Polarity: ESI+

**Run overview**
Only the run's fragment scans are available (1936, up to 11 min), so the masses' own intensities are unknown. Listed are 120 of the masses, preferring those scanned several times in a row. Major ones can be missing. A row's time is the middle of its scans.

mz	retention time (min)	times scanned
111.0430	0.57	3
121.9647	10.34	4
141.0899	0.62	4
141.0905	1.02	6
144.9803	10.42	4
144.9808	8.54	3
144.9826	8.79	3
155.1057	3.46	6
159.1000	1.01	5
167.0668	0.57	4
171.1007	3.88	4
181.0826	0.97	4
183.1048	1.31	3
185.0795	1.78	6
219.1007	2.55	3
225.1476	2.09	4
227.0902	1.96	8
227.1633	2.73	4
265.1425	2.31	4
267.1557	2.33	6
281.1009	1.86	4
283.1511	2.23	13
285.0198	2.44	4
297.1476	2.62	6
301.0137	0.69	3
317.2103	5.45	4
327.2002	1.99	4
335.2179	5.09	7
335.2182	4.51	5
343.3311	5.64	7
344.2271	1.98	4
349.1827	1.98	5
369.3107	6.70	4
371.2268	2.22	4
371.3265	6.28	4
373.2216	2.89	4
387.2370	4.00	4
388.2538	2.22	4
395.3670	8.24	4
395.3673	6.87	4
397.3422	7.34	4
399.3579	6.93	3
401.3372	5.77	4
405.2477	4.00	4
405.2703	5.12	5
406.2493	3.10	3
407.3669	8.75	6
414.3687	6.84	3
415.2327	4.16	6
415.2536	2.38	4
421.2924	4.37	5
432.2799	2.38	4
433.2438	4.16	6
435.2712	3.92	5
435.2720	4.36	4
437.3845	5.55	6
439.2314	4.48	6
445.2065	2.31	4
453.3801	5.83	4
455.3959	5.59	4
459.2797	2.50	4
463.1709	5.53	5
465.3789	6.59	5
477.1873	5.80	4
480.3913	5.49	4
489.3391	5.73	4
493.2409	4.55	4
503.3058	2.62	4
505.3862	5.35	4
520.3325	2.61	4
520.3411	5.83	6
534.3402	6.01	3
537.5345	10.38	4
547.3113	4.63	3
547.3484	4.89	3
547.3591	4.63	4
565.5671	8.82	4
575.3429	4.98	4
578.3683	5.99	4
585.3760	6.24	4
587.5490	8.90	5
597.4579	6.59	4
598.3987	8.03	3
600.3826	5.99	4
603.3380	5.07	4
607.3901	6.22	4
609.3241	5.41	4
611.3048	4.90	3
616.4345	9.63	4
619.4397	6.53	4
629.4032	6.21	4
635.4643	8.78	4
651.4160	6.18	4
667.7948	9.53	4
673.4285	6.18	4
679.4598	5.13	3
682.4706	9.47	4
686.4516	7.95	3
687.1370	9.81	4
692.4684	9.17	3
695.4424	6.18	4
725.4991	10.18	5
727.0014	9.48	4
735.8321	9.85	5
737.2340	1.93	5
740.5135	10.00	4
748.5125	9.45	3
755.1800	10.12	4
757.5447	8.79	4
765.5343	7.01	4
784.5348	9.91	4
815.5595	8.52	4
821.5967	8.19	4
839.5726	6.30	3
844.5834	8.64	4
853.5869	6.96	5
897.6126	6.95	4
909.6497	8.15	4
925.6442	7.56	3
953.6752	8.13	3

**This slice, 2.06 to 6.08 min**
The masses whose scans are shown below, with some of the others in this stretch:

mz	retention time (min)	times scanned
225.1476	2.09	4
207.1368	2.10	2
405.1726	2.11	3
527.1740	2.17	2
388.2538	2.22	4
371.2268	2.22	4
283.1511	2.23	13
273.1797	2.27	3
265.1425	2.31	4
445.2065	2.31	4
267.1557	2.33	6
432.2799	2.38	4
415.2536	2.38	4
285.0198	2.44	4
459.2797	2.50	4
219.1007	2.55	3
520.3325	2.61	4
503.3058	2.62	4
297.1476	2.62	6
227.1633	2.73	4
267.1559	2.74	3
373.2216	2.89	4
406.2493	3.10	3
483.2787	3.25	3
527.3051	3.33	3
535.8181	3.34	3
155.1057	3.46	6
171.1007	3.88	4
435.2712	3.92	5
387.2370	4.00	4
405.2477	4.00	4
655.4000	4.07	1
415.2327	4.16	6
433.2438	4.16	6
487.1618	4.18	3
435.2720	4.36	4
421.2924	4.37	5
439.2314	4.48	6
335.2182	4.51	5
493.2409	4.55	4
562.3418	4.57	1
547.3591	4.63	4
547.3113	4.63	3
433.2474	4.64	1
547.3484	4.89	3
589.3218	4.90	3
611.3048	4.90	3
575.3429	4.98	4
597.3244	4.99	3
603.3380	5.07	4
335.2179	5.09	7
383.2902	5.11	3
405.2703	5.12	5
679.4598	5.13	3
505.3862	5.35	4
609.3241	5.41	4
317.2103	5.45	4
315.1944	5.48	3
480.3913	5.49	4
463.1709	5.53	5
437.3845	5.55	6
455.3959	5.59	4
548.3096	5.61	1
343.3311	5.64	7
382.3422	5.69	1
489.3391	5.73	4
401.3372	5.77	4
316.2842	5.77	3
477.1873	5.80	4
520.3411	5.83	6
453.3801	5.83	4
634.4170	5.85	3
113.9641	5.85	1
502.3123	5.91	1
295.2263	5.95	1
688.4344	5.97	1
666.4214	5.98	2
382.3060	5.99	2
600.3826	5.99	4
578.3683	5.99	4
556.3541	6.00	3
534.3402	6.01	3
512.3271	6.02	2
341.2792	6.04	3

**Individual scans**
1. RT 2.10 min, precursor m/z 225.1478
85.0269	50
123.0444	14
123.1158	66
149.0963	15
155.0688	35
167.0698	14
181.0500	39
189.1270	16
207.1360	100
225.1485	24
The ion is C13H21O3+. A better scan would help confirm this. (p = 0.97).
Peak assignments:
  m/z 123.1158 C9H15+ (C4H6O3 lost)
  m/z 155.0688 C8H11O3+ (C5H10 lost)
  m/z 167.0698 C9H11O3+ (C4H10 lost)
  m/z 189.1270 C13H17O+ (2 H2O lost)
  m/z 207.1360 C13H19O2+ (H2O lost)
  m/z 225.1485 C13H21O3+ precursor

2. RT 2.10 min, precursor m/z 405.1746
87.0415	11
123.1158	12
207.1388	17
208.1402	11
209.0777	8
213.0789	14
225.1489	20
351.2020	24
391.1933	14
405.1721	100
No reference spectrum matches. No formula scored well. Low-mass fragments fit 123.1158 C9H15+.

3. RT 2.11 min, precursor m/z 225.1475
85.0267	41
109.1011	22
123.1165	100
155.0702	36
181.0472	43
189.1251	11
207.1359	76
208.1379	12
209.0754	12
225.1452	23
The ion is C13H21O3+. A better scan would help confirm this. (p = 0.93).
Peak assignments:
  m/z 109.1011 C8H13+ (C5H8O3 lost)
  m/z 123.1165 C9H15+ (C4H6O3 lost)
  m/z 155.0702 C8H11O3+ (C5H10 lost)
  m/z 207.1359 C13H19O2+ (H2O lost)
  m/z 225.1452 C13H21O3+ precursor

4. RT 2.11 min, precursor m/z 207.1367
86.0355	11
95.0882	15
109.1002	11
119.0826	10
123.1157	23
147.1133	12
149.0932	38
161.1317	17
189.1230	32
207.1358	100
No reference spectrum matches. No formula scored well. Low-mass fragments fit 161.1317 C12H17+, 123.1157 C9H15+, 109.1002 C8H13+.

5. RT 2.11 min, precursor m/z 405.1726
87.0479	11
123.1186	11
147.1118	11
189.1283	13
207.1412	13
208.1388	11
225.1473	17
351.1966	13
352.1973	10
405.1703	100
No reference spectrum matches. No formula scored well. Low-mass fragments fit 147.1118 C6H15N2O2+.

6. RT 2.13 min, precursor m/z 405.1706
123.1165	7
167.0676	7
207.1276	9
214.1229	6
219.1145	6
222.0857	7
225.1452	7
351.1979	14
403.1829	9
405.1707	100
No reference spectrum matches. No formula scored well. Low-mass fragments fit 123.1165 C9H15+.

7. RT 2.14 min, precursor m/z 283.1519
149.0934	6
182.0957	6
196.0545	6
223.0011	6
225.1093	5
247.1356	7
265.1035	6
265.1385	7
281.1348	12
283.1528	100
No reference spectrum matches. No formula scored well.

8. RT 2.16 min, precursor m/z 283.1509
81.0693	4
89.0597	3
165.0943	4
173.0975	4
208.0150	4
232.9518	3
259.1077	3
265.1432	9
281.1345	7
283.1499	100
Best ion formula, uncertain: C13H24NaO5+. A better scan would help confirm this.

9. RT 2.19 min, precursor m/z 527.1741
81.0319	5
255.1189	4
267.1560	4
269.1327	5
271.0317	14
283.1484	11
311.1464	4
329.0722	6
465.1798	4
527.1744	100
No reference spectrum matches. Formula candidates: C26H28FN4O5S+ 0.22.

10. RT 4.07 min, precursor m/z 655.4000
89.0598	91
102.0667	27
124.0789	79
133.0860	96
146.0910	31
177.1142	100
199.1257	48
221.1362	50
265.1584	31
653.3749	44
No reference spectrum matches. No formula scored well. Low-mass fragments fit 146.0910 C5H12N3O2+, 89.0598 C4H9O2+. Often a marker: 89.0598 (polyethylene glycol unit); isomers are possible.

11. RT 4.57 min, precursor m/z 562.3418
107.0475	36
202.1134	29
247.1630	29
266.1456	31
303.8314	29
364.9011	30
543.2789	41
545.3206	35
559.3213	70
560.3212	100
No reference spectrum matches. No formula scored well.

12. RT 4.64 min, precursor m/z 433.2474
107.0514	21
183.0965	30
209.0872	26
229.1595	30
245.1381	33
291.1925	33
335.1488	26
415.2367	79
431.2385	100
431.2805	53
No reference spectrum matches. No formula scored well.

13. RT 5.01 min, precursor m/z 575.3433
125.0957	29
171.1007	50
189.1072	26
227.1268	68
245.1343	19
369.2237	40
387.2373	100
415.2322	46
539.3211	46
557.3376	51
Likely formula C29H50O11 ([M+H]+, ion C29H51O11+). (p = 0.92). Class: Glycerolipids.
Peak assignments:
  m/z 125.0957 C8H13O+
  m/z 171.1007 C9H15O3+
  m/z 227.1268 C12H19O4+
  m/z 369.2237 C20H33O6+
  m/z 387.2373 C20H35O7+ (C9H16O4 lost)
  m/z 415.2322 C21H35O8+ (C8H16O3 lost)

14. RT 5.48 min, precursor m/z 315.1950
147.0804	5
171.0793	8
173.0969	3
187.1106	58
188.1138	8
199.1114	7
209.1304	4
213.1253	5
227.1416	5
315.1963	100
[M+H]+ of 1,4a-dimethyl-9-oxo-7-propan-2-yl-3,4,10,10a-tetrahydro-2H-phenanthrene-1-carboxylic acid (C20H26O3); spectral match. CC(C)c1ccc2c(c1)C(=O)CC1C(C)(C(=O)O)CCCC21C.
Peak assignments:
  m/z 147.0804 C10H11O+ (C10H16O2 lost)
  m/z 171.0793 C12H11O+ (C8H16O2 lost)
  m/z 187.1106 C13H15O+ (C7H12O2 lost)
  m/z 199.1114 C14H15O+ (C6H12O2 lost)
  m/z 209.1304 C16H17+ (C4H10O3 lost)
  m/z 213.1253 C15H17O+ (C5H10O2 lost)
  m/z 227.1416 C16H19O+ (C4H8O2 lost)
  m/z 315.1963 C20H27O3+ precursor

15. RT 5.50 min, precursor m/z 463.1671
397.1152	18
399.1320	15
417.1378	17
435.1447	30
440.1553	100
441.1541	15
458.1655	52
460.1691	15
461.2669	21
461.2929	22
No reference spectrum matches. No formula scored well.

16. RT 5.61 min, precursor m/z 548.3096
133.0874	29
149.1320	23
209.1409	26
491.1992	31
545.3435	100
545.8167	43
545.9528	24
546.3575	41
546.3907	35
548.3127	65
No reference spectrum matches. No formula scored well. Low-mass fragments fit 149.1320 C11H17+.

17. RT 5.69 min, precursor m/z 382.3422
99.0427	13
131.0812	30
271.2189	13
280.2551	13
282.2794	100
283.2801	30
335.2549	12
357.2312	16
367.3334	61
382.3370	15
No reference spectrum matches. No formula scored well. Low-mass fragments fit 131.0812 C5H11N2O2+.

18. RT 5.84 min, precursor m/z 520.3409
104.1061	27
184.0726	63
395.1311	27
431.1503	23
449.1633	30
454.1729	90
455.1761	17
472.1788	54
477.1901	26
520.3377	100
LPC 18:2, C26H50NO7P, [M+H]+; lysophosphatidylcholine by its class-specific fragments.
Peak assignments:
  m/z 104.1061 C5H14NO+
  m/z 184.0726 C5H15NO4P+
  m/z 520.3377 C26H51NO7P+ precursor

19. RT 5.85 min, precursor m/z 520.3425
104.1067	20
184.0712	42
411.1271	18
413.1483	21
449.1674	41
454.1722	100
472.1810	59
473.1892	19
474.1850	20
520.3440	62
Lipid: LPC 18:2 (C26H50NO7P, [M+H]+).
Peak assignments:
  m/z 104.1067 C5H14NO+

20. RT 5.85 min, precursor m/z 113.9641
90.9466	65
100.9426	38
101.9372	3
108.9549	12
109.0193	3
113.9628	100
Likely iron adduct ion: FeC2H4NO+. (p = 0.96)

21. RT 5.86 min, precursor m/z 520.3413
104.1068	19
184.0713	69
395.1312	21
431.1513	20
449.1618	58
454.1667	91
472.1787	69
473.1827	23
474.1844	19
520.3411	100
Level 3: LPC 18:2 | C26H50NO7P | [M+H]+.
Peak assignments:
  m/z 104.1068 C5H14NO+
  m/z 520.3411 C26H51NO7P+ precursor

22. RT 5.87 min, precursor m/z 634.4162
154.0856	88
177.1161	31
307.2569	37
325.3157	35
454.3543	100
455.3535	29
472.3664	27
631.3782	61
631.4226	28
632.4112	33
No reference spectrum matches. No formula scored well. Low-mass fragments fit 154.0856 C8H12NO2+.

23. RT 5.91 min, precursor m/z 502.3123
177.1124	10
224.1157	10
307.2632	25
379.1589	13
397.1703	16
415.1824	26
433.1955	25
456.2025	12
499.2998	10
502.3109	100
Best ion formula, uncertain: C27H45NNaO6+. A better scan would help confirm this.

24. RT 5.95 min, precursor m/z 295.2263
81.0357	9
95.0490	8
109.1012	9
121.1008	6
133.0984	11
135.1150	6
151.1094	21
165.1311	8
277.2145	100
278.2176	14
Likely formula C18H30O3 ([M+H]+, ion C18H31O3+). (p = 0.75).
Peak assignments:
  m/z 95.0490 C6H7O+
  m/z 109.1012 C8H13+ (C10H18O3 lost)
  m/z 121.1008 C9H13+ (C9H18O3 lost)
  m/z 277.2145 C18H29O2+ (H2O lost)

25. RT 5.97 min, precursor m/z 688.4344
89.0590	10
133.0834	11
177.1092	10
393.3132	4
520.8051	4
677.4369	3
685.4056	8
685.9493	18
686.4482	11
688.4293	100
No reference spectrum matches. No formula scored well. Low-mass fragments fit 89.0590 C4H9O2+. Often a marker: 89.0590 (polyethylene glycol unit); isomers are possible.

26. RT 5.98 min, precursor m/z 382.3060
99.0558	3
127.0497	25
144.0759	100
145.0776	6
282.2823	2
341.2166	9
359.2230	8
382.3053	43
Best ion formula, uncertain: C21H40N3O3+. A better scan would help confirm this. (p = 0.81).
Peak assignments:
  m/z 127.0497 C5H7N2O2+
  m/z 144.0759 C5H10N3O2+
  m/z 382.3053 C21H40N3O3+ precursor

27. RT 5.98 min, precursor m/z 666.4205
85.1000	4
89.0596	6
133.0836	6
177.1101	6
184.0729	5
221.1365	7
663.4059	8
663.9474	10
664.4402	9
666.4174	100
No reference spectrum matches. No formula scored well. Low-mass fragments fit 89.0596 C4H9O2+, 85.1000 C6H13+. Often a marker: 89.0596 (polyethylene glycol unit); isomers are possible.

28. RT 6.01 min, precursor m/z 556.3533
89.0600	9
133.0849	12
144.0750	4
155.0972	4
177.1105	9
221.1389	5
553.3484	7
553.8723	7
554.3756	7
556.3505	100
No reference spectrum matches. No formula scored well.

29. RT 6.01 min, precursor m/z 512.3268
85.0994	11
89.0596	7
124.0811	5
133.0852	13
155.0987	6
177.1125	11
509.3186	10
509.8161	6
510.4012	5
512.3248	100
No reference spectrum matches. No formula scored well. Low-mass fragments fit 133.0852 C6H13O3+, 89.0596 C4H9O2+. Often a marker: 133.0852 (polyethylene glycol unit), 89.0596 (polyethylene glycol unit); isomers are possible.

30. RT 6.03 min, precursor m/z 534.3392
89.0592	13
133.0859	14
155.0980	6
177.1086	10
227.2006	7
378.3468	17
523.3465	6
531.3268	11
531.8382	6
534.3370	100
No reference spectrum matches. No formula scored well. Low-mass fragments fit 133.0859 C6H13O3+, 89.0592 C4H9O2+. Often a marker: 133.0859 (polyethylene glycol unit), 89.0592 (polyethylene glycol unit); isomers are possible.

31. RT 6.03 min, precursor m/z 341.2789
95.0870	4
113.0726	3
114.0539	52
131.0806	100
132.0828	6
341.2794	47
Likely formula C19H36N2O3 ([M+H]+, ion C19H37N2O3+). A better scan would help confirm this. (p = 0.74).
Peak assignments:
  m/z 114.0539 C5H8NO2+
  m/z 131.0806 C5H11N2O2+
  m/z 341.2794 C19H37N2O3+ precursor

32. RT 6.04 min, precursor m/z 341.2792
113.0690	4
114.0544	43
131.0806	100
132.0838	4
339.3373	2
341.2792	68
Likely formula C19H36N2O3 ([M+H]+, ion C19H37N2O3+). (p = 0.93).
Peak assignments:
  m/z 114.0544 C5H8NO2+
  m/z 131.0806 C5H11N2O2+
  m/z 341.2792 C19H37N2O3+ precursor
Candidates for C19H36N2O3 [M+H]+, with the chance of each:
  CCCCCCCCCCCCCC(=O)NCCN1CCOC1=O (in silico) (0.16)
  not listed (0.84)

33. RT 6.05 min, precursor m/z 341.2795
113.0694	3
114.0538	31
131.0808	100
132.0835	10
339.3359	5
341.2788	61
Likely formula C19H36N2O3 ([M+H]+, ion C19H37N2O3+). (p = 0.93).
Peak assignments:
  m/z 114.0538 C5H8NO2+
  m/z 131.0808 C5H11N2O2+
  m/z 341.2788 C19H37N2O3+ precursor
Candidates for C19H36N2O3 [M+H]+, with the chance of each:
  CCCCCCCCCCCCCC(=O)NCCN1CCOC1=O (in silico) (0.16)
  not listed (0.84)

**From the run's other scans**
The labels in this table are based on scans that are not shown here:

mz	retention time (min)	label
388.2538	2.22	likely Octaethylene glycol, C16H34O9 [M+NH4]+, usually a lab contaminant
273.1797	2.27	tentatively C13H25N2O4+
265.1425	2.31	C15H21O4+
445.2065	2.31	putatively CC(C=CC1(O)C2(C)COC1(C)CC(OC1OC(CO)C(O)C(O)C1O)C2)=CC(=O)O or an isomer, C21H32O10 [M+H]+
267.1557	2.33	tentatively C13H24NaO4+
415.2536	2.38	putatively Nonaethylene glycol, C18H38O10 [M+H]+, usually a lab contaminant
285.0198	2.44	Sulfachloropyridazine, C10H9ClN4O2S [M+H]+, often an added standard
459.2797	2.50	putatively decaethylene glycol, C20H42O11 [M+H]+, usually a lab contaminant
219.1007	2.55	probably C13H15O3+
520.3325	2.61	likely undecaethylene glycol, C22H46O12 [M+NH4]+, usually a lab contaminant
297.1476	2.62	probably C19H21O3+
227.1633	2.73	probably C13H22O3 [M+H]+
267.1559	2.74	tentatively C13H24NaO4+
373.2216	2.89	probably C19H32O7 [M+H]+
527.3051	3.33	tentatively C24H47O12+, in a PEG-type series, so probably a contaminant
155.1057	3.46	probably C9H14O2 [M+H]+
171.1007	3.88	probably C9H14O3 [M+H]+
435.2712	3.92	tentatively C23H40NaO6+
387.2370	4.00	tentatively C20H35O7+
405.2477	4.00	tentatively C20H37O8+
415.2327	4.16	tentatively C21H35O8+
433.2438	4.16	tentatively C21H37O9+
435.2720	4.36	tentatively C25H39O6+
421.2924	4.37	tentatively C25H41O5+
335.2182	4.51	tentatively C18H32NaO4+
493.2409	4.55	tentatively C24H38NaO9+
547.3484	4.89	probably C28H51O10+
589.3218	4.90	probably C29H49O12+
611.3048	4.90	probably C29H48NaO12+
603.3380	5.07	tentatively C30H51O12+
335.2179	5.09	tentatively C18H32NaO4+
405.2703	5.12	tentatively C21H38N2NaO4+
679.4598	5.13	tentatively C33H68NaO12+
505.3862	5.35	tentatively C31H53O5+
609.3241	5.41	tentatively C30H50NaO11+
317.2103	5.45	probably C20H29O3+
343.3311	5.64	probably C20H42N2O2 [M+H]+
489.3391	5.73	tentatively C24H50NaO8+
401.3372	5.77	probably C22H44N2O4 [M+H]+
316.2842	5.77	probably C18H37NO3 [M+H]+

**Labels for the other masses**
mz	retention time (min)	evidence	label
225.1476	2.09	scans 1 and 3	probably C13H21O3+
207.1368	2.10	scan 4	unknown
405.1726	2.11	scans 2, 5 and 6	unknown
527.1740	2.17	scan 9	unknown
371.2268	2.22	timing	probably [M+H]+ of the molecule that gives 388.2538 (likely Octaethylene glycol), usually a lab contaminant
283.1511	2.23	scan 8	tentatively C13H24NaO5+
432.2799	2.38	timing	probably [M+NH4]+ of the molecule that gives 415.2536 (putatively Nonaethylene glycol), usually a lab contaminant
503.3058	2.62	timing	probably [M+H]+ of the molecule that gives 520.3325 (likely undecaethylene glycol), usually a lab contaminant
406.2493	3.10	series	likely an ethoxylated polymer, one of a series 44.026 Da apart in neutral mass
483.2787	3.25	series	likely an ethoxylated polymer, one of a series 44.026 Da apart in neutral mass
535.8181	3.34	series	likely an ethoxylated polymer, one of a series 44.026 Da apart in neutral mass
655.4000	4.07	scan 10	unknown
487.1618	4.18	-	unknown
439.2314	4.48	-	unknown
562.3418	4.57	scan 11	unknown
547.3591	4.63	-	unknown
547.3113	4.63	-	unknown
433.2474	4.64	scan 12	unknown
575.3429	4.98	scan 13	probably C29H50O11 [M+H]+
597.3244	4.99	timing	probably [M+Na]+ of the molecule that gives 575.3429 (C29H50O11)
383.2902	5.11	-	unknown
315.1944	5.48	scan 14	putatively 1,4a-dimethyl-9-oxo-7-propan-2-yl-3,4,10,10a-tetrahydro-2H-phenanthrene-1-carboxylic acid, C20H26O3 [M+H]+
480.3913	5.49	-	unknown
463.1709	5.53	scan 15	unknown
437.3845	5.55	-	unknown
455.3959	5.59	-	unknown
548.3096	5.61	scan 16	unknown
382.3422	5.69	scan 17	unknown
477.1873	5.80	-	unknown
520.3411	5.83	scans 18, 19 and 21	LPC 18:2, C26H50NO7P [M+H]+
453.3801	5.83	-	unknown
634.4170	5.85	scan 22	unknown
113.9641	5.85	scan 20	probably an iron adduct ion
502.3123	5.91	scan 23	tentatively C27H45NNaO6+, in a PEG-type series, so probably a contaminant
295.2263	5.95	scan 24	probably C18H30O3 [M+H]+
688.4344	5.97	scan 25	unknown
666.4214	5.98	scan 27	unknown
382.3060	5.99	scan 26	tentatively C21H40N3O3+
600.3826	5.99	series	likely an ethoxylated polymer, one of a series 44.026 Da apart in neutral mass
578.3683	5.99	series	likely an ethoxylated polymer, one of a series 44.026 Da apart in neutral mass
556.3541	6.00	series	likely an ethoxylated polymer, one of a series 44.026 Da apart in neutral mass
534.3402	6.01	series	likely an ethoxylated polymer, one of a series 44.026 Da apart in neutral mass
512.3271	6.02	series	likely an ethoxylated polymer, one of a series 44.026 Da apart in neutral mass
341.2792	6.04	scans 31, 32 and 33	probably C19H36N2O3 [M+H]+

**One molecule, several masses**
- At 2.22 min, 2 masses probably come from one molecule, likely Octaethylene glycol (C16H34O9), usually a lab contaminant: 388.2538 [M+NH4]+ and 371.2268 [M+H]+.
- At 2.38 min, 2 masses probably come from one molecule, putatively Nonaethylene glycol (C18H38O10), usually a lab contaminant: 415.2536 [M+H]+ and 432.2799 [M+NH4]+.
- At 2.61 min, 2 masses probably come from one molecule, likely undecaethylene glycol (C22H46O12), usually a lab contaminant: 520.3325 [M+NH4]+ and 503.3058 [M+H]+.
- At 4.98 min, 2 masses probably come from one molecule, C29H50O11: 575.3429 [M+H]+ and 597.3244 [M+Na]+.